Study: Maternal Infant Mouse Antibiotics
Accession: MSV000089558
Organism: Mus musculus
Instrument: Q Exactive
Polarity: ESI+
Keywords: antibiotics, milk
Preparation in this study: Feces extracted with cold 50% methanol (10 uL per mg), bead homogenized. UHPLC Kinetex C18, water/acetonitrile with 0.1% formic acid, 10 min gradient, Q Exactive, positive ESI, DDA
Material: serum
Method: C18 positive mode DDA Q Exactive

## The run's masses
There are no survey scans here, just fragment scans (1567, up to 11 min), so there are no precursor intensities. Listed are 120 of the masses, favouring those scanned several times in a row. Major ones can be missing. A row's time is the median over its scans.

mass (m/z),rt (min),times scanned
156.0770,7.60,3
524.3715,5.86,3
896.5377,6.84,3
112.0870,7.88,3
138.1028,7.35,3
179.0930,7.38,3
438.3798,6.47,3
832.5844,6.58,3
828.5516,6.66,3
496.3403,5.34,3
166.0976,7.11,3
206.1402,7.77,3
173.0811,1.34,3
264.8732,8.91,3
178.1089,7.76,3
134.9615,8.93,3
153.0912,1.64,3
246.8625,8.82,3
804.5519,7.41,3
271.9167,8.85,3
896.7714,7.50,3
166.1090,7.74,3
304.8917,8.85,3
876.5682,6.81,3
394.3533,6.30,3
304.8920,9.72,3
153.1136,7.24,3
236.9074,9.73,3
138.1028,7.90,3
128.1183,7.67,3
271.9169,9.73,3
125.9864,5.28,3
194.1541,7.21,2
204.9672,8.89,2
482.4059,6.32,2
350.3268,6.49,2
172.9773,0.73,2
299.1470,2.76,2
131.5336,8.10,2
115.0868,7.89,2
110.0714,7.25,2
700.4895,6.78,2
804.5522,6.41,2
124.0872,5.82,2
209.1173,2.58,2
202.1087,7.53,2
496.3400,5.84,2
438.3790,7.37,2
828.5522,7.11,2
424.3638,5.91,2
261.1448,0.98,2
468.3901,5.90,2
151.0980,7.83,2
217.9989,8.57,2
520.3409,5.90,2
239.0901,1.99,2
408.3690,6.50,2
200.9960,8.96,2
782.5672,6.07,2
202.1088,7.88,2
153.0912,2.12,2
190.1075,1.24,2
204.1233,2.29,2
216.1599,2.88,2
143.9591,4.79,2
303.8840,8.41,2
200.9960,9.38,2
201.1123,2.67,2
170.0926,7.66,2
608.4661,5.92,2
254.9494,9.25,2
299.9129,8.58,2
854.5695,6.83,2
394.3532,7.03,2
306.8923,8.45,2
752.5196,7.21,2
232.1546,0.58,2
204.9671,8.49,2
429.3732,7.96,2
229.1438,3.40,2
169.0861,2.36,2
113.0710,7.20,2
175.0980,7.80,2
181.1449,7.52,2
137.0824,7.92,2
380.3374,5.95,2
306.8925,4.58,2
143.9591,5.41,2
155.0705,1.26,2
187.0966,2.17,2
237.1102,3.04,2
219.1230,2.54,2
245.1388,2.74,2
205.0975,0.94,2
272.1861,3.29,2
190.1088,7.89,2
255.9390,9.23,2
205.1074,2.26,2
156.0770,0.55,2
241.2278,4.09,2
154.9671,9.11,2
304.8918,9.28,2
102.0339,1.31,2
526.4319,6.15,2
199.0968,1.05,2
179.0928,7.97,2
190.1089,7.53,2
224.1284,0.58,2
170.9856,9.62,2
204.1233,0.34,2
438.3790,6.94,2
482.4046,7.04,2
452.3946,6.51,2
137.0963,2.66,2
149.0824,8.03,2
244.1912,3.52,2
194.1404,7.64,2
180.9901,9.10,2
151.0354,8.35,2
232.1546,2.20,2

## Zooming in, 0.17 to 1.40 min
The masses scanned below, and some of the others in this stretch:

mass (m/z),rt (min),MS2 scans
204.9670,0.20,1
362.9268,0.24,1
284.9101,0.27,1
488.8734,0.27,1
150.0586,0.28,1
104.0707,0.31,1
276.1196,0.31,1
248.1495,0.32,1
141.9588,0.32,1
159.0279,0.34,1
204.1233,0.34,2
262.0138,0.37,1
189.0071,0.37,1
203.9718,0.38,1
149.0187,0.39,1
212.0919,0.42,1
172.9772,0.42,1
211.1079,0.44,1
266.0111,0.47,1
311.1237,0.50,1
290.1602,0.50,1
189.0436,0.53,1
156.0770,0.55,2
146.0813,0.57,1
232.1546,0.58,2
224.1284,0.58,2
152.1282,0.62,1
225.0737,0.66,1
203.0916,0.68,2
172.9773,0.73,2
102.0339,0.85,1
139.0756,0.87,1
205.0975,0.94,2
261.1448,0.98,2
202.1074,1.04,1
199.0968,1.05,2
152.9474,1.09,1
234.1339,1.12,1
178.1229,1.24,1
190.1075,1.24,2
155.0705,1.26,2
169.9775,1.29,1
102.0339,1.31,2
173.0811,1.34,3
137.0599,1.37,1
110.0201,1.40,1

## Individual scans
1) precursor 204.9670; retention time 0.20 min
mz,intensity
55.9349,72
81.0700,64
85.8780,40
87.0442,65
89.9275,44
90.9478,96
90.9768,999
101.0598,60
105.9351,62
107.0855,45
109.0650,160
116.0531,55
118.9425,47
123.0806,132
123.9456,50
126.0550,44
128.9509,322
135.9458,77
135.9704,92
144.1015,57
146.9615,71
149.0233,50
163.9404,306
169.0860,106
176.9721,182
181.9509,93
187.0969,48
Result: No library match. Formula: undetermined. Precursor loses CO to 176.9721.

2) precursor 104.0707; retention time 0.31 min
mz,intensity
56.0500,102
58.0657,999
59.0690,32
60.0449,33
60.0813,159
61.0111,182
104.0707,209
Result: C4H10NO2+; most likely C4H9NO2 as [M+H]+. No structure assigned. Estimated probability 0.98. Class: Carboxylic acids and derivatives.
Peaks: 104.0707 C4H10NO2+ precursor; 60.0813 C3H10N+; 58.0657 C3H8N+; 56.0500 C3H6N+
Ranked candidates for C4H9NO2 [M+H]+: 2-aminobutyric acid, CCC(N)C(=O)O (10%); N-Ethylglycine, CCNCC(=O)O (3%); Dimethylglycine, CN(C)CC(=O)O (3%); none of these (84%)

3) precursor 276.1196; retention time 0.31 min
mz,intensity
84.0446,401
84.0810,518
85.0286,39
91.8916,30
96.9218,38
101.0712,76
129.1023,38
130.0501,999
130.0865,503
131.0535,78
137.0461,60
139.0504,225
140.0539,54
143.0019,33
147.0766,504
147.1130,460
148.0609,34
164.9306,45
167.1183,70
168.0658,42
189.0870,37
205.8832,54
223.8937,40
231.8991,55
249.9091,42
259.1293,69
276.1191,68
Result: The ion is C10H18N3O6+. Estimated probability 1.00. Class: Carboxylic acids and derivatives.
Peaks: 276.1191 C10H18N3O6+ precursor; 168.0658 C8H10NO3+; 167.1183 C9H15N2O+; 147.1130 C6H15N2O2+; 147.0766 C5H11N2O3+; 139.0504 C6H7N2O2+; 130.0865 C6H12NO2+; 130.0501 C5H8NO3+; 101.0712 C4H9N2O+; 84.0810 C5H10N+; 84.0446 C4H6NO+

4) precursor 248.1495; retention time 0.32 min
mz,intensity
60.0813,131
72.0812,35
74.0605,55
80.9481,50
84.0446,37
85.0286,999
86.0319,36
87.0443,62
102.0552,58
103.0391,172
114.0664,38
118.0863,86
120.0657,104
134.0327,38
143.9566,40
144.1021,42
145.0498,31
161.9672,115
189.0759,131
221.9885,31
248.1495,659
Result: Lipid: CAR 4:0;O (C11H21NO5, [M+H]+). Only the carbons, unsaturation and extra oxygens of the chain are known.
Peaks: 248.1495 C11H22NO5+ precursor; 189.0759 C8H13O5+; 144.1021 C7H14NO2+; 120.0657 C4H10NO3+; 118.0863 C5H12NO2+; 103.0391 C4H7O3+; 102.0552 C4H8NO2+; 87.0443 C4H7O2+; 85.0286 C4H5O2+; 74.0605 C3H8NO+; 60.0813 C3H10N+

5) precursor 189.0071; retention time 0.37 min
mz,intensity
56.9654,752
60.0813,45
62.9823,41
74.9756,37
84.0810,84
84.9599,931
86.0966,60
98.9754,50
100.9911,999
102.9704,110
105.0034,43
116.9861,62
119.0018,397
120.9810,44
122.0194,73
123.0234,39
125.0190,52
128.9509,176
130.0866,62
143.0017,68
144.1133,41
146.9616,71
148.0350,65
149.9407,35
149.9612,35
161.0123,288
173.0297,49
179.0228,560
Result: Likely calcium adduct ion: CaC5H9O5+. Estimated probability 0.97.

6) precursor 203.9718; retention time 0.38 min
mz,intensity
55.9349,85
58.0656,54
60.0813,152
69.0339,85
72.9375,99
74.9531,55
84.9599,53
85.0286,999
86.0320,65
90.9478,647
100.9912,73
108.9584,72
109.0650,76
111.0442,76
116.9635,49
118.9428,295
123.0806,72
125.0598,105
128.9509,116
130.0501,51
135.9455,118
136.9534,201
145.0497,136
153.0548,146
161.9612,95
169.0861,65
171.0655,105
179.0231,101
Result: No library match. Formula: undetermined.

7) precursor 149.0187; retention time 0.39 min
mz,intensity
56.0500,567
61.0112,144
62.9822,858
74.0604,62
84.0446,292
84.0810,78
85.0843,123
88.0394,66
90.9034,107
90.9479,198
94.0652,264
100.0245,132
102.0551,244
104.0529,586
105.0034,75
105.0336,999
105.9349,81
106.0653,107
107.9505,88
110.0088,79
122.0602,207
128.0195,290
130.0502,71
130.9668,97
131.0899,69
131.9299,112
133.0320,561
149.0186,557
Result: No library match. Formula: undetermined.

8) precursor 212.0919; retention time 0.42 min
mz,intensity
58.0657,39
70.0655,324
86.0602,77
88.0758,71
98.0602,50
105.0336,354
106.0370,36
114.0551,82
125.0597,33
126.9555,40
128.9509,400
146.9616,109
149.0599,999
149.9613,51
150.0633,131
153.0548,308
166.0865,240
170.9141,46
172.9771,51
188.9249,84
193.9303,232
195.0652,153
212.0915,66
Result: C10H14NO4+; most likely C10H13NO4 as [M+H]+. No structure assigned. Estimated probability 0.79.
Peaks: 212.0915 C10H14NO4+ precursor; 195.0652 C10H11O4+; 166.0865 C9H12NO2+; 153.0548 C8H9O3+; 149.0599 C9H9O2+; 114.0551 C5H8NO2+; 105.0336 C7H5O+; 98.0602 C5H8NO+; 88.0758 C4H10NO+; 86.0602 C4H8NO+; 70.0655 C4H8N+

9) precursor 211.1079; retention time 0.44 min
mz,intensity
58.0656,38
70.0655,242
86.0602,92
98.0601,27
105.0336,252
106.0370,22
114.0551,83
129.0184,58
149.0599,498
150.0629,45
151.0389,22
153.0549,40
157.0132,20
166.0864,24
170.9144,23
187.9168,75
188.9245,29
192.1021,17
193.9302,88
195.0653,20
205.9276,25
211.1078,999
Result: The ion is C10H15N2O3+. Estimated probability 0.92.
Peaks: 211.1078 C10H15N2O3+ precursor; 166.0864 C9H12NO2+; 153.0549 C8H9O3+; 151.0389 C8H7O3+; 149.0599 C9H9O2+; 114.0551 C5H8NO2+; 105.0336 C7H5O+; 98.0601 C5H8NO+; 86.0602 C4H8NO+; 70.0655 C4H8N+; 58.0656 C3H8N+

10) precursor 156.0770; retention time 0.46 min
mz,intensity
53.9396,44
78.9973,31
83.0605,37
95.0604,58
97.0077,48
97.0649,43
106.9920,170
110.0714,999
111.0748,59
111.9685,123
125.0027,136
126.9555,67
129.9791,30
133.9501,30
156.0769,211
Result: histidine, NC(Cc1c[nH]cn1)C(=O)O; C6H9N3O2, [M+H]+. No standard was run. Estimated probability 0.92. Class: Carboxylic acids and derivatives.
Peaks: 156.0769 C6H10N3O2+ precursor; 110.0714 C5H8N3+ histidine immonium; 95.0604 C5H7N2+
Ranked candidates for C6H9N3O2 [M+H]+: histidine, NC(Cc1c[nH]cn1)C(=O)O (92%); none of these (8%)

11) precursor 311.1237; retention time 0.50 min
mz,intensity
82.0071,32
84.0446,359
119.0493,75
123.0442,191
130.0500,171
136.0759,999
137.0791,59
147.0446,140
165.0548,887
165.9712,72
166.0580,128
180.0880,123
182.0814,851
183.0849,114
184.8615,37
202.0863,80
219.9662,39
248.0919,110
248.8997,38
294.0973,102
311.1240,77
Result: Putatively Glutamyltyrosine (C14H18N2O6, [M+H]+): NC(CCC(O)=NC(Cc1ccc(O)cc1)C(=O)O)C(=O)O A positional isomer or stereoisomer could give the same spectrum. Class: Organic acids and derivatives > Carboxylic acids and derivatives.
Peaks: 311.1240 C14H19N2O6+ precursor; 294.0973 C14H16NO6+; 248.0919 C13H14NO4+; 202.0863 C12H12NO2+; 182.0814 C9H12NO3+; 165.0548 C9H9O3+ (*C(Cc1ccc(O)cc1)C(=O)O); 147.0446 C9H7O2+; 136.0759 C8H10NO+ tyrosine immonium; 130.0500 C5H8NO3+; 123.0442 C7H7O2+; 119.0493 C8H7O+; 84.0446 C4H6NO+

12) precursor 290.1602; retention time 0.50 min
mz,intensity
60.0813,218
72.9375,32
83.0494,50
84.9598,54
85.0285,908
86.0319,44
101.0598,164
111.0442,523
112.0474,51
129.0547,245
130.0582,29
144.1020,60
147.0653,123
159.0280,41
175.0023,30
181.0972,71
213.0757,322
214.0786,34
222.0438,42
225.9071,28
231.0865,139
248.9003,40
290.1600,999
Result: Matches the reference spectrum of CAR 6:1;O2: C13H23NO6, ion [M+H]+. Class: acylcarnitine.
Peaks: 290.1600 C13H24NO6+ precursor; 231.0865 C10H15O6+; 213.0757 C10H13O5+; 144.1020 C7H14NO2+; 129.0547 C6H9O3+; 111.0442 C6H7O2+; 101.0598 C5H9O2+; 85.0285 C4H5O2+; 83.0494 C5H7O+; 60.0813 C3H10N+

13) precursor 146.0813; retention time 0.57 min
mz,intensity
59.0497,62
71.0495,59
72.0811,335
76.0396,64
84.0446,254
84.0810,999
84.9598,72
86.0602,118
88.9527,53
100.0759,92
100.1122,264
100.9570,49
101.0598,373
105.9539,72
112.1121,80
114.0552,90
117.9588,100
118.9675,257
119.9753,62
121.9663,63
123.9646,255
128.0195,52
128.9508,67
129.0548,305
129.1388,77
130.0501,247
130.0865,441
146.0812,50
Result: C6H12NO3+; most likely C6H11NO3 as [M+H]+. No structure assigned. Estimated probability 0.97.
Peaks: 146.0812 C6H12NO3+ precursor; 130.0501 C5H8NO3+; 129.0548 C6H9O3+; 114.0552 C5H8NO2+; 101.0598 C5H9O2+; 100.0759 C5H10NO+; 86.0602 C4H8NO+; 84.0810 C5H10N+; 84.0446 C4H6NO+; 76.0396 C2H6NO2+; 72.0811 C4H10N+; 71.0495 C4H7O+; 59.0497 C3H7O+

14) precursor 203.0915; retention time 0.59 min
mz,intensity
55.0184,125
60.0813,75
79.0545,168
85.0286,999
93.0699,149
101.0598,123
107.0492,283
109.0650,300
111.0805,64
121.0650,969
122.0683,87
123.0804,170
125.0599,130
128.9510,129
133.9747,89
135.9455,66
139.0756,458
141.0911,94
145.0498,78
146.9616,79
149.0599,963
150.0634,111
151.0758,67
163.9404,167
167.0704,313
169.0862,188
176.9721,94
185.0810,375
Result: The ion is C9H15O5+. Estimated probability 0.98.
Peaks: 185.0810 C9H13O4+; 167.0704 C9H11O3+; 149.0599 C9H9O2+; 145.0498 C6H9O4+; 141.0911 C8H13O2+; 139.0756 C8H11O2+; 125.0599 C7H9O2+; 123.0804 C8H11O+; 121.0650 C8H9O+; 111.0805 C7H11O+; 109.0650 C7H9O+; 107.0492 C7H7O+; 101.0598 C5H9O2+; 93.0699 C7H9+; 85.0286 C4H5O2+; 79.0545 C6H7+; 55.0184 C3H3O+

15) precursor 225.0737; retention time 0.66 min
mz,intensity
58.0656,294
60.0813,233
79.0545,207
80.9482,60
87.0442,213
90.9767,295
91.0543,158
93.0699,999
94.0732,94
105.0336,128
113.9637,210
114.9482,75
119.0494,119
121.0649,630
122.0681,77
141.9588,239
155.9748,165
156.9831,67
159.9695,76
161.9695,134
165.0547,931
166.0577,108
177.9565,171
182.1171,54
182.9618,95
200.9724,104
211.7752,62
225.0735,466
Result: The ion is C9H14NaO5+. This ion alone may not settle the call. Estimated probability 0.97.
Peaks: 225.0735 C9H14NaO5+ precursor; 165.0547 C9H9O3+; 121.0649 C8H9O+; 119.0494 C8H7O+; 105.0336 C7H5O+; 93.0699 C7H9+; 91.0543 C7H7+; 87.0442 C4H7O2+; 79.0545 C6H7+

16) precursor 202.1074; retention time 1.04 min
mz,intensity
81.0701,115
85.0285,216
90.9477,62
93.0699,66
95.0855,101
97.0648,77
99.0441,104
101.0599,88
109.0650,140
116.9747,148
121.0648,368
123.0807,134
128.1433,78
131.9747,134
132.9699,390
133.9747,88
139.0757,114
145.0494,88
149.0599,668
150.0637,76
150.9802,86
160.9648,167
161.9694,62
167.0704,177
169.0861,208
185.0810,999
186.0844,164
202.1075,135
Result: C9H16NO4+; most likely C9H12O4 as [M+NH4]+. No structure assigned. Estimated probability 0.93.
Peaks: 202.1075 C9H16NO4+ precursor; 185.0810 C9H13O4+; 167.0704 C9H11O3+; 149.0599 C9H9O2+; 145.0494 C6H9O4+; 139.0757 C8H11O2+; 123.0807 C8H11O+; 121.0648 C8H9O+; 109.0650 C7H9O+; 101.0599 C5H9O2+; 99.0441 C5H7O2+; 97.0648 C6H9O+; 95.0855 C7H11+; 93.0699 C7H9+; 85.0285 C4H5O2+; 81.0701 C6H9+
Ranked candidates for C9H12O4 [M+NH4]+: 6-(5-oxooxolan-2-yl)oxan-2-one, O=C1CCCC(C2CCC(=O)O2)O1 (10%); O=C1CCC(CC2CCC(=O)O2)O1 (in silico) (5%); none of these (85%)

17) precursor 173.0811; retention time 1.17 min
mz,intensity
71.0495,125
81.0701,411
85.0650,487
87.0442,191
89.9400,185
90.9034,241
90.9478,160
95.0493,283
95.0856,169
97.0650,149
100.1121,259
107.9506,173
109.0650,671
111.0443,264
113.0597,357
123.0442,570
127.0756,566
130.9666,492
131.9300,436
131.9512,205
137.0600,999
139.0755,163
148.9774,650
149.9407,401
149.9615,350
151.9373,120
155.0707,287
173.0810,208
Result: C8H13O4+; most likely C8H12O4 as [M+H]+. No structure assigned. Estimated probability 0.73.
Peaks: 173.0810 C8H13O4+ precursor; 155.0707 C8H11O3+; 137.0600 C8H9O2+; 127.0756 C7H11O2+; 123.0442 C7H7O2+; 113.0597 C6H9O2+; 111.0443 C6H7O2+; 109.0650 C7H9O+; 97.0650 C6H9O+; 95.0856 C7H11+; 95.0493 C6H7O+; 87.0442 C4H7O2+; 85.0650 C5H9O+; 81.0701 C6H9+; 71.0495 C4H7O+

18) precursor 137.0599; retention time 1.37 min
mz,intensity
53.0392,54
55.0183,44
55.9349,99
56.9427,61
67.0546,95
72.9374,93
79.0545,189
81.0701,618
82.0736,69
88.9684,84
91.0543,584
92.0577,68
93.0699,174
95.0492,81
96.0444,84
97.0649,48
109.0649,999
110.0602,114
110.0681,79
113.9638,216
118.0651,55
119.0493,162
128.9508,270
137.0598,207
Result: The ion is C8H9O2+. Estimated probability 1.00.
Peaks: 137.0598 C8H9O2+ precursor; 119.0493 C8H7O+; 109.0649 C7H9O+; 95.0492 C6H7O+; 93.0699 C7H9+; 91.0543 C7H7+; 81.0701 C6H9+; 79.0545 C6H7+; 67.0546 C5H7+; 55.0183 C3H3O+; 53.0392 C4H5+

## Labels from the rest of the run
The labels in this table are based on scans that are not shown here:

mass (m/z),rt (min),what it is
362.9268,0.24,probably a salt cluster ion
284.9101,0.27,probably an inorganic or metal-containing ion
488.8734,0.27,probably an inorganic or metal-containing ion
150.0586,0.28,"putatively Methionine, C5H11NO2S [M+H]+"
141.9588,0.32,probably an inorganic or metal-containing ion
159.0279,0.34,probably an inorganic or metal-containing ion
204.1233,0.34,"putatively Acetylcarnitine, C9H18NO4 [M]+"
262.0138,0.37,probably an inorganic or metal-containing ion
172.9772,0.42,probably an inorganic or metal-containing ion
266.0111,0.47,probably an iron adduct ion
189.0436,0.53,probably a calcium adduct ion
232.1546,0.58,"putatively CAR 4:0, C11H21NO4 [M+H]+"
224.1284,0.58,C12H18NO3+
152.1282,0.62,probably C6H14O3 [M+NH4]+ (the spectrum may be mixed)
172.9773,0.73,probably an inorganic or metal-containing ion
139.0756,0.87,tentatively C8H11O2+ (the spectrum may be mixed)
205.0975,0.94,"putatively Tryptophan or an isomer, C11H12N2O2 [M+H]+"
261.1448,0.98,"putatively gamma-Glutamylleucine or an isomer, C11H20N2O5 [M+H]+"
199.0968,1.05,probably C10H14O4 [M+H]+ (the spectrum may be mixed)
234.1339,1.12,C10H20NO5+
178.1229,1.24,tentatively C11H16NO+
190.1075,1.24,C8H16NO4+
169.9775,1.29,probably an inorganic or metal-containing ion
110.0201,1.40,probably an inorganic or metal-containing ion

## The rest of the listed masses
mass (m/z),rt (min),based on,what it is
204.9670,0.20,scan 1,unassigned
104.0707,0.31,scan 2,probably C4H9NO2 [M+H]+
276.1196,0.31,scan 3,C10H18N3O6+
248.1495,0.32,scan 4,"CAR 4:0;O, C11H21NO5 [M+H]+"
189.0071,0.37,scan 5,probably a calcium adduct ion
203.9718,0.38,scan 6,unassigned
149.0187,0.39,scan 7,unassigned
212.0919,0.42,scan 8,probably C10H13NO4 [M+H]+
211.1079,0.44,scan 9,C10H15N2O3+
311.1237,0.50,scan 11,"putatively Glutamyltyrosine, C14H18N2O6 [M+H]+"
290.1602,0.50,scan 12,"putatively CAR 6:1;O2, C13H23NO6 [M+H]+"
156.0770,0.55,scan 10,"histidine, C6H9N3O2 [M+H]+"
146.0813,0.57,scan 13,probably C6H11NO3 [M+H]+
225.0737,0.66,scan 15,probably C9H14NaO5+
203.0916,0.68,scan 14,C9H15O5+
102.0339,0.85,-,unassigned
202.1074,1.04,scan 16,probably C9H12O4 [M+NH4]+
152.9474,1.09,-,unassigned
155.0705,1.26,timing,probably [M+H-H2O]+ of the molecule that gives 173.0811 (C8H12O4)
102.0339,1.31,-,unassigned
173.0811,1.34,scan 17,probably C8H12O4 [M+H]+
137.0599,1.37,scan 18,C8H9O2+

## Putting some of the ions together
- At 1.34 min, 2 masses probably come from one molecule, C8H12O4: 173.0811 [M+H]+ and 155.0705 [M+H-H2O]+.